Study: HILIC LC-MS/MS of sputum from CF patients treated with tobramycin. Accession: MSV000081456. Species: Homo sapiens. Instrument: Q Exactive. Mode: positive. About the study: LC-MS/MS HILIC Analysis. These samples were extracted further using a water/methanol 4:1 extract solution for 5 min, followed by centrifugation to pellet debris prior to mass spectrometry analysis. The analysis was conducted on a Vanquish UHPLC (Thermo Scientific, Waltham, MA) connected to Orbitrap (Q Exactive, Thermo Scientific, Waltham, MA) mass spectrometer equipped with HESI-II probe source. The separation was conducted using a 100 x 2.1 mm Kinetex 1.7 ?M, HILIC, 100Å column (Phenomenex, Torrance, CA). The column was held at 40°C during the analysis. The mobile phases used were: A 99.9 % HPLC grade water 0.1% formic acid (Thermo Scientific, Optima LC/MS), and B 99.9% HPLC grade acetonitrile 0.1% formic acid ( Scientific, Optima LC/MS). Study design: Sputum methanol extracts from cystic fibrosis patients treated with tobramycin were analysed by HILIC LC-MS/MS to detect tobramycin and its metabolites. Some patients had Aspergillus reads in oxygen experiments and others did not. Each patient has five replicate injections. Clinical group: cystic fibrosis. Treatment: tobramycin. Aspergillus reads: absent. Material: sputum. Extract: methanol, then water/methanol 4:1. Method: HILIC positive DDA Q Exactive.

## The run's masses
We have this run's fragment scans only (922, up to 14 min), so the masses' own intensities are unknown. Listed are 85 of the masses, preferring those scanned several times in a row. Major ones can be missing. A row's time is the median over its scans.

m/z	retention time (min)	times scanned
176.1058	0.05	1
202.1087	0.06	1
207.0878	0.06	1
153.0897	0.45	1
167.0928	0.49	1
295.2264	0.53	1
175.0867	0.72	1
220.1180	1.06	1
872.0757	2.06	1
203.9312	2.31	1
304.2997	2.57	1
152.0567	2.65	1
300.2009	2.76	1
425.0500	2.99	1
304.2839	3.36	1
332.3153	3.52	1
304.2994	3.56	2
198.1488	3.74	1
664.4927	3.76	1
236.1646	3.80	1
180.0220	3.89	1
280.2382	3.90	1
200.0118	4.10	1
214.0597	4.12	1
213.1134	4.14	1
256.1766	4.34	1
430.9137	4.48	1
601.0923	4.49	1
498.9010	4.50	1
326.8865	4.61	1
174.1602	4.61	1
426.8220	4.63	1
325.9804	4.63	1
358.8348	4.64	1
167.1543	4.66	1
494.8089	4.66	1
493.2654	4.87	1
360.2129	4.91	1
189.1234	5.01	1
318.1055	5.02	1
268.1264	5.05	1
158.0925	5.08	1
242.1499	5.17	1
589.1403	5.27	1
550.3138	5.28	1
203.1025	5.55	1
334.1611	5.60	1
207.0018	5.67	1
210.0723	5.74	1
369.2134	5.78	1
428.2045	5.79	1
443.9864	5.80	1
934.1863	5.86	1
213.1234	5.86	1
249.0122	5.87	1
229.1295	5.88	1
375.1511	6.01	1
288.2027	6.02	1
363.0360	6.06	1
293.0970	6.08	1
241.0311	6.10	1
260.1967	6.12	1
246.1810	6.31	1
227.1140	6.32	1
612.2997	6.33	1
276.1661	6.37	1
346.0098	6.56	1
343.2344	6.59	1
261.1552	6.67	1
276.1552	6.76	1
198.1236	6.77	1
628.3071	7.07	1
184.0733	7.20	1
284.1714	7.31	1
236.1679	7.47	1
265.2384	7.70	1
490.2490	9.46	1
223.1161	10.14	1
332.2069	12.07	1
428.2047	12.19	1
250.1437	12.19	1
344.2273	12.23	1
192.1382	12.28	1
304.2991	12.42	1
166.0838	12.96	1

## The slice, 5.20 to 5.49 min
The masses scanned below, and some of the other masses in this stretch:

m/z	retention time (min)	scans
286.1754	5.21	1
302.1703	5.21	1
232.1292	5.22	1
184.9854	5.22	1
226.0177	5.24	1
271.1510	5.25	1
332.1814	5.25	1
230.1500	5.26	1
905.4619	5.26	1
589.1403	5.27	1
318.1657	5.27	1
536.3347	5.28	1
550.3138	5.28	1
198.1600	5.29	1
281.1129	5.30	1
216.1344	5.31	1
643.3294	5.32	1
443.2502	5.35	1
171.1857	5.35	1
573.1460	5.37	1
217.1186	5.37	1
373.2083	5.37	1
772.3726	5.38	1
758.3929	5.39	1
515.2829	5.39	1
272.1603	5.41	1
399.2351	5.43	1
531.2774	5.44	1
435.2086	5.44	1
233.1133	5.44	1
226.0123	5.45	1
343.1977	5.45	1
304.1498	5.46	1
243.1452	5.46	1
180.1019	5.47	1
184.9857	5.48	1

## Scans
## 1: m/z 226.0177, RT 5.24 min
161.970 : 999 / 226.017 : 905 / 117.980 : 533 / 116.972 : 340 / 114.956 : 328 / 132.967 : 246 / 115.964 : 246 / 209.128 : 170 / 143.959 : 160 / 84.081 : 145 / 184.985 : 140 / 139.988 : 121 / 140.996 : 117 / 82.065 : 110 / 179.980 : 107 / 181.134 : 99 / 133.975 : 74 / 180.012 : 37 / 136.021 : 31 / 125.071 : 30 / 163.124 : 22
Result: Likely inorganic or metal-containing ion. Confidence 0.80.

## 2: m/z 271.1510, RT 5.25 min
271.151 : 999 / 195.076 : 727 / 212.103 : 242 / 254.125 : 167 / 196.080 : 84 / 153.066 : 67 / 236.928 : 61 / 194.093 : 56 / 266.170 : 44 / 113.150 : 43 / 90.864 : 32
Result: Likely formula C10H18N6O3 ([M+H]+, ion C10H19N6O3+). Confidence 0.93.
Ranked candidates for C10H18N6O3 [M+H]+:
N=C(N)NCCCC1NC(=O)C(CC(N)=O)NC1=O (in silico) (0.13)
none of these (0.87)
Annotated peaks:
m/z 153.066 C7H9N2O2+
m/z 194.093 C9H12N3O2+
m/z 212.103 C9H14N3O3+
m/z 254.125 C10H16N5O3+
m/z 271.151 precursor

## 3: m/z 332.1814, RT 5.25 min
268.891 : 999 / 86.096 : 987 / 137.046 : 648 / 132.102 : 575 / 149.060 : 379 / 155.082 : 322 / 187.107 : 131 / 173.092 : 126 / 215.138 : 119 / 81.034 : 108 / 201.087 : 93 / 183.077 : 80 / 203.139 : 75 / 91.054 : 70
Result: Tentative composition C14H26N3O6+. The call may need more than this one scan. Confidence 0.70.
Annotated peaks:
m/z 81.034 C5H5O+
m/z 86.096 C5H12N+
m/z 91.054 C7H7+
m/z 132.102 C6H14NO2+
m/z 149.060 C9H9O2+
m/z 155.082 C7H11N2O2+
m/z 173.092 C7H13N2O3+
m/z 183.077 C8H11N2O3+
m/z 187.107 C8H15N2O3+
m/z 201.087 C8H13N2O4+
m/z 203.139 C9H19N2O3+
m/z 215.138 C10H19N2O3+

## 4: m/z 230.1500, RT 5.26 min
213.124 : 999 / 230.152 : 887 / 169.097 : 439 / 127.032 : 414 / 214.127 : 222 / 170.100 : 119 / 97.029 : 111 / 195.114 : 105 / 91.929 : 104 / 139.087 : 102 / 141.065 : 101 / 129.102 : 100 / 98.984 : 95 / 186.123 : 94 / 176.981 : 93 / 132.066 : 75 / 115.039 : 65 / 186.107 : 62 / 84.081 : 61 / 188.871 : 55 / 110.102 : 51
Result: Losses from the precursor: NH3 to 213.124, C3H9NO2 to 139.087. By mass alone: 141.065 C6H9N2O2+, 132.066 C5H10NO3+, 115.039 C5H7O3+, 97.029 C5H5O2+, 84.081 C5H10N+.

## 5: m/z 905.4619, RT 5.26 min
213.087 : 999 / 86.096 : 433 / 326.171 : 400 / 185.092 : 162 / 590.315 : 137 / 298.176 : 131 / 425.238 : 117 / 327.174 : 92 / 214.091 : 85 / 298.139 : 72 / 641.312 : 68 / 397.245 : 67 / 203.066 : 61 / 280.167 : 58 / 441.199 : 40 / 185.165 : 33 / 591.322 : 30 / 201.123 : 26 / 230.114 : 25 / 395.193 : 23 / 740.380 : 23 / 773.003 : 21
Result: Likely formula C42H64N8O14 ([M+H]+, ion C42H65N8O14+). Confidence 0.72.
Annotated peaks:
m/z 86.096 C5H12N+
m/z 185.092 C8H13N2O3+
m/z 203.066 C7H11N2O5+
m/z 213.087 C9H13N2O4+
m/z 280.167 C14H22N3O3+
m/z 298.176 C14H24N3O4+

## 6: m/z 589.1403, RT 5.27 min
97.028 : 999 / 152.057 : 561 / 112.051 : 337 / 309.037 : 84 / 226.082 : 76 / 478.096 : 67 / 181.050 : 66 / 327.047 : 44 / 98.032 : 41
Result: [M+H]+ of C19H25N8O12P; a weak lead is Nc1ccn(C2OC(COP(=O)(O)OC3C(CO)OC(n4cnc5c(=O)[nH]c(N)nc54)C3O)C(O)C2O)c(=O)n1 or something close to it. Confidence 0.52.
Ranked candidates for C19H25N8O12P [M+H]+:
Nc1ccn(C2OC(COP(=O)(O)OC3C(CO)OC(n4cnc5c(=O)[nH]c(N)nc54)C3O)C(O)C2O)c(=O)n1 (0.16)
Nc1ccn(C2OC(CO)C(OP(=O)(O)OCC3OC(n4cnc5c(=O)[nH]c(N)nc54)C(O)C3O)C2O)c(=O)n1 (0.06)
N=c1ccn(C2OC(CO)C(O)C2OP(=O)(O)OCC2OC(n3cnc4c(O)nc(=N)[nH]c43)C(O)C2O)c(O)n1 (0.03)
none of these (0.75)
Annotated peaks:
m/z 97.028 C5H5O2+
m/z 112.051 C4H6N3O+
m/z 152.057 C5H6N5O+
m/z 181.050 C9H9O4+

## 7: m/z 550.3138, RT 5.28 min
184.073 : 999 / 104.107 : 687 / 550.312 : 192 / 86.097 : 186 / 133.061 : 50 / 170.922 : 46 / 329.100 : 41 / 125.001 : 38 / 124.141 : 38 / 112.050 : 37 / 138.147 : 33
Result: Ion formula C26H49NO9P+; adduct and structure open. Confidence 0.93.
Annotated peaks:
m/z 86.097 C5H12N+
m/z 104.107 C5H14NO+
m/z 184.073 C5H15NO4P+
m/z 329.100 C11H22O9P+
m/z 550.312 precursor

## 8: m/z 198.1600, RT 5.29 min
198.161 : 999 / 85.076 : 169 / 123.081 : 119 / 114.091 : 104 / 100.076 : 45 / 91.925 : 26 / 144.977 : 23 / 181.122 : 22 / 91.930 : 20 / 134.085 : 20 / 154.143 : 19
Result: Ion formula C10H20N3O+; adduct and structure open. Confidence 0.95.
Annotated peaks:
m/z 85.076 C4H9N2+
m/z 100.076 C5H10NO+
m/z 114.091 C6H12NO+
m/z 123.081 C8H11O+
m/z 198.161 precursor

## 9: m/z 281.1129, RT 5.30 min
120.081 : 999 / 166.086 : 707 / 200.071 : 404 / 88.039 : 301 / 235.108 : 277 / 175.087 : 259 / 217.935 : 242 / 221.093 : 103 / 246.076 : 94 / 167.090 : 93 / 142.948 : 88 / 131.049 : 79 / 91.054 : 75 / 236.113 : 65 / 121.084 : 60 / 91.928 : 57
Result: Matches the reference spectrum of Asp-Phe. Formula C13H16N2O5, ion [M+H]+, structure NC(CC(=O)O)C(O)=NC(Cc1ccccc1)C(=O)O.
Annotated peaks:
m/z 88.039 C3H6NO2+
m/z 91.054 C7H7+ benzyl/tropylium
m/z 120.081 C8H10N+ phenylalanine immonium
m/z 131.049 C9H7O+
m/z 166.086 C9H12NO2+
m/z 175.087 C10H11N2O+
m/z 200.071 C12H10NO2+
m/z 221.093 C11H13N2O3+ from *C(N)C(O)=NC(Cc1ccccc1)C(=O)O
m/z 235.108 C12H15N2O3+
m/z 246.076 C13H12NO4+

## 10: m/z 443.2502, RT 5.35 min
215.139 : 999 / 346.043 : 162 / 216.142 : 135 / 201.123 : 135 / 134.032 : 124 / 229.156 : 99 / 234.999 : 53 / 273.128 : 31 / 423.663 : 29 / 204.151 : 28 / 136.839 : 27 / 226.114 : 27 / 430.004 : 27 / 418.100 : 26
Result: Likely formula C20H34N4O7 ([M+H]+, ion C20H35N4O7+). Confidence 0.93.
Ranked candidates for C20H34N4O7 [M+H]+:
CC(C)C(NC(=O)C1CCCN1C(=O)C(NC(=O)C(N)CCC(=O)O)C(C)C)C(=O)O (in silico) (0.20)
none of these (0.80)
Annotated peaks:
m/z 201.123 C9H17N2O3+
m/z 215.139 C10H19N2O3+
m/z 229.156 C11H21N2O3+

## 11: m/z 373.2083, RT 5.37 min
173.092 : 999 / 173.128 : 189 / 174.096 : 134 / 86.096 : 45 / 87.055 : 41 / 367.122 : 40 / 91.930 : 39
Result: Likely formula C16H28N4O6 ([M+H]+, ion C16H29N4O6+). Confidence 0.95.
Ranked candidates for C16H28N4O6 [M+H]+:
CC(C)CC(NC(=O)C(N)CO)C(=O)N1CCCC1C(=O)NCC(=O)O (in silico) (0.06)
CC(C)CC(N)C(=O)NC(CO)C(=O)N1CCCC1C(=O)NCC(=O)O (in silico) (0.04)
CCC(C)C(NC(=O)C(N)CO)C(=O)N1CCCC1C(=O)NCC(=O)O (in silico) (0.04)
none of these (0.86)
Annotated peaks:
m/z 86.096 C5H12N+
m/z 87.055 C3H7N2O+
m/z 173.092 C7H13N2O3+
m/z 173.128 C8H17N2O2+

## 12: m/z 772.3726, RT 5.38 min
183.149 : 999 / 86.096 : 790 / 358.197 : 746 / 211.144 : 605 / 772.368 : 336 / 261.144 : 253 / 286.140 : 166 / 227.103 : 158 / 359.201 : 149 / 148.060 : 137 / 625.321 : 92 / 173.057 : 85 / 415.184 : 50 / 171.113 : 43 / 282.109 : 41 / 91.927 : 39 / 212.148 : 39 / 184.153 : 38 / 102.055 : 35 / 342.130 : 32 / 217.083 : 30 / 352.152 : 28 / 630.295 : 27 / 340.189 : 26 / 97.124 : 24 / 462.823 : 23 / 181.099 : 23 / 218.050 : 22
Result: Likely formula C33H53N7O14 ([M+H]+, ion C33H54N7O14+). Confidence 0.92.
Annotated peaks:
m/z 86.096 C5H12N+
m/z 148.060 C5H10NO4+
m/z 171.113 C8H15N2O2+
m/z 183.149 C10H19N2O+
m/z 211.144 C11H19N2O2+
m/z 261.144 C11H21N2O5+
m/z 772.368 precursor

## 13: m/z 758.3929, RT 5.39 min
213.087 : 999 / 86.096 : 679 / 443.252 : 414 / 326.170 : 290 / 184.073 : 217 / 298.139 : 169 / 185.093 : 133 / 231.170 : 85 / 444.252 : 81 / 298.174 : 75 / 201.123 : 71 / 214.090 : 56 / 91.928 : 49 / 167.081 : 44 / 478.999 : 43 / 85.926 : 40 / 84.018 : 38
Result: Likely formula C33H55N7O13 ([M+H]+, ion C33H56N7O13+). Confidence 0.74.
Annotated peaks:
m/z 86.096 C5H12N+
m/z 167.081 C8H11N2O2+
m/z 185.093 C8H13N2O3+
m/z 201.123 C9H17N2O3+
m/z 213.087 C9H13N2O4+
m/z 231.170 C11H23N2O3+
m/z 326.170 C15H24N3O5+

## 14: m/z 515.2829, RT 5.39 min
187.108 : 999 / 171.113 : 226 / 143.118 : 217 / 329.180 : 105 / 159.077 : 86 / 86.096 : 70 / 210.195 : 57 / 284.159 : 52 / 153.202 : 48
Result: Likely formula C22H38N6O8 ([M+H]+, ion C22H39N6O8+). Confidence 0.92. Class: Polypeptides.
Annotated peaks:
m/z 86.096 C5H12N+
m/z 143.118 C7H15N2O+
m/z 159.077 C6H11N2O3+
m/z 171.113 C8H15N2O2+
m/z 187.108 C8H15N2O3+
m/z 329.180 C14H25N4O5+

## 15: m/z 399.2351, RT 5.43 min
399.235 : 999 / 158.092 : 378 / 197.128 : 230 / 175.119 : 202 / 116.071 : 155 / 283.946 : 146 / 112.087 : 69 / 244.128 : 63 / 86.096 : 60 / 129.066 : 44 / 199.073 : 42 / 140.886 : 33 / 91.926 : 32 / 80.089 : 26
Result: Likely formula C17H30N6O5 ([M+H]+, ion C17H31N6O5+). Confidence 0.93.
Ranked candidates for C17H30N6O5 [M+H]+:
CC(C)CC(NC(=O)C1CCC(=O)N1)C(=O)NC(CCCN=C(N)N)C(=O)O (0.45)
Pyroglutamylisoleucylarginine, CCC(C)C(NC(=O)C1CCC(=O)N1)C(=O)NC(CCCN=C(N)N)C(=O)O (0.12)
none of these (0.43)
Annotated peaks:
m/z 86.096 C5H12N+
m/z 112.087 C5H10N3+
m/z 116.071 C5H10NO2+
m/z 129.066 C5H9N2O2+
m/z 158.092 C6H12N3O2+
m/z 175.119 C6H15N4O2+
m/z 197.128 C10H17N2O2+
m/z 199.073 C9H7N6+
m/z 399.235 precursor

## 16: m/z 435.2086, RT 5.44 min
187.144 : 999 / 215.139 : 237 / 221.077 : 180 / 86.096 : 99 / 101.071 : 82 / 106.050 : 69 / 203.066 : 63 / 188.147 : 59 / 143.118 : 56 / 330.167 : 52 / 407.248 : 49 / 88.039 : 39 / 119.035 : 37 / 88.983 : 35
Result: Tentative composition C17H31N4O9+. Confidence 0.74.
Ranked candidates for C17H30N4O9 [M+H]+:
CCC(C)C(NC(=O)C(N)C(C)O)C(=O)NC(CC(=O)O)C(=O)NC(CO)C(=O)O (in silico) (0.06)
CC(C)CC(NC(=O)C(N)C(C)O)C(=O)NC(CC(=O)O)C(=O)NC(CO)C(=O)O (in silico) (0.04)
none of these (0.90)
Annotated peaks:
m/z 86.096 C5H12N+
m/z 101.071 C4H9N2O+
m/z 106.050 C3H8NO3+
m/z 143.118 C7H15N2O+
m/z 187.144 C9H19N2O2+
m/z 203.066 C7H11N2O5+
m/z 215.139 C10H19N2O3+
m/z 221.077 C7H13N2O6+

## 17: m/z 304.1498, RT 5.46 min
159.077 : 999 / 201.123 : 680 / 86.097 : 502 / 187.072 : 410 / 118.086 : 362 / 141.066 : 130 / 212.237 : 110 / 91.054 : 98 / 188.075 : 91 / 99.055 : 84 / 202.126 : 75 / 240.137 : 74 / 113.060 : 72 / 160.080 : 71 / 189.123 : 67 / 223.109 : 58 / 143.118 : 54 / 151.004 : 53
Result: Likely formula C12H21N3O6 ([M+H]+, ion C12H22N3O6+). Confidence 0.75.
Ranked candidates for C12H21N3O6 [M+H]+:
Asp-Ala-Val, CC(NC(=O)C(N)CC(=O)O)C(=O)NC(C(=O)O)C(C)C (0.13)
Ala-Asp-Val, CC(N)C(=O)NC(CC(=O)O)C(=O)NC(C(=O)O)C(C)C (0.06)
Gly-Glu-Val, CC(C)C(NC(=O)C(CCC(=O)O)NC(=O)CN)C(=O)O (0.04)
none of these (0.77)
Annotated peaks:
m/z 86.097 C5H12N+
m/z 91.054 C7H7+
m/z 99.055 C4H7N2O+
m/z 113.060 C6H9O2+
m/z 118.086 C5H12NO2+
m/z 141.066 C6H9N2O2+
m/z 143.118 C7H15N2O+
m/z 159.077 C6H11N2O3+
m/z 187.072 C7H11N2O4+
m/z 189.123 C8H17N2O3+
m/z 201.123 C9H17N2O3+

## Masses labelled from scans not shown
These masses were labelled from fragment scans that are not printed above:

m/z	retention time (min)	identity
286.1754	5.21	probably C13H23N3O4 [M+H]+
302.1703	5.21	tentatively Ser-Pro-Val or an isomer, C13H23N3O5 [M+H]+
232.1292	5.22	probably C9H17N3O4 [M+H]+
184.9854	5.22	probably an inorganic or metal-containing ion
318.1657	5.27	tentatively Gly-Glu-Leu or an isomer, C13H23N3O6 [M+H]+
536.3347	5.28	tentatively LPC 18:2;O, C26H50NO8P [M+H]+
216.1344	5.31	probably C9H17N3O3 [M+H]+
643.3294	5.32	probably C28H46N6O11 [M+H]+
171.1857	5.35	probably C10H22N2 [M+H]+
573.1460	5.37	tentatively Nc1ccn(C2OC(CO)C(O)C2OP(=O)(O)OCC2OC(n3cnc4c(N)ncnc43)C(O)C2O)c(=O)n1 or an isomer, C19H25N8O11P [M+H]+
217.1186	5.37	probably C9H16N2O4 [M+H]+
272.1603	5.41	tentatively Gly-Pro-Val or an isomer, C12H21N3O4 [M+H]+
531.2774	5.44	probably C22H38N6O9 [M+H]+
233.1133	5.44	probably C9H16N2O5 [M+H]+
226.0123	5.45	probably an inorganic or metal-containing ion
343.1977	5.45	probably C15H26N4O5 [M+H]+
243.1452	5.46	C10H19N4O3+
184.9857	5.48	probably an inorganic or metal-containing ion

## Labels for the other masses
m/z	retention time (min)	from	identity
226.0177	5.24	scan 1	probably an inorganic or metal-containing ion
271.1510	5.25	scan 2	probably C10H18N6O3 [M+H]+
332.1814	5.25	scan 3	tentatively C14H26N3O6+
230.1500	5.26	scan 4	not assigned
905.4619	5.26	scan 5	probably C42H64N8O14 [M+H]+
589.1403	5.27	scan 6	tentatively Nc1ccn(C2OC(COP(=O)(O)OC3C(CO)OC(n4cnc5c(=O)[nH]c(N)nc54)C3O)C(O)C2O)c(=O)n1 or an isomer, C19H25N8O12P [M+H]+
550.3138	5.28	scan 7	C26H49NO9P+
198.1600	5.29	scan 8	C10H20N3O+
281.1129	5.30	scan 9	putatively Asp-Phe, C13H16N2O5 [M+H]+
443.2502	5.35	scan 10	probably C20H34N4O7 [M+H]+
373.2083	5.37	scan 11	probably C16H28N4O6 [M+H]+
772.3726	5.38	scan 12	probably C33H53N7O14 [M+H]+
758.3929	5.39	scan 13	probably C33H55N7O13 [M+H]+
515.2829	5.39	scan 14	probably C22H38N6O8 [M+H]+
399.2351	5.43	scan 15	probably C17H30N6O5 [M+H]+
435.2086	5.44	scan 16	tentatively C17H31N4O9+
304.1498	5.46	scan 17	probably C12H21N3O6 [M+H]+
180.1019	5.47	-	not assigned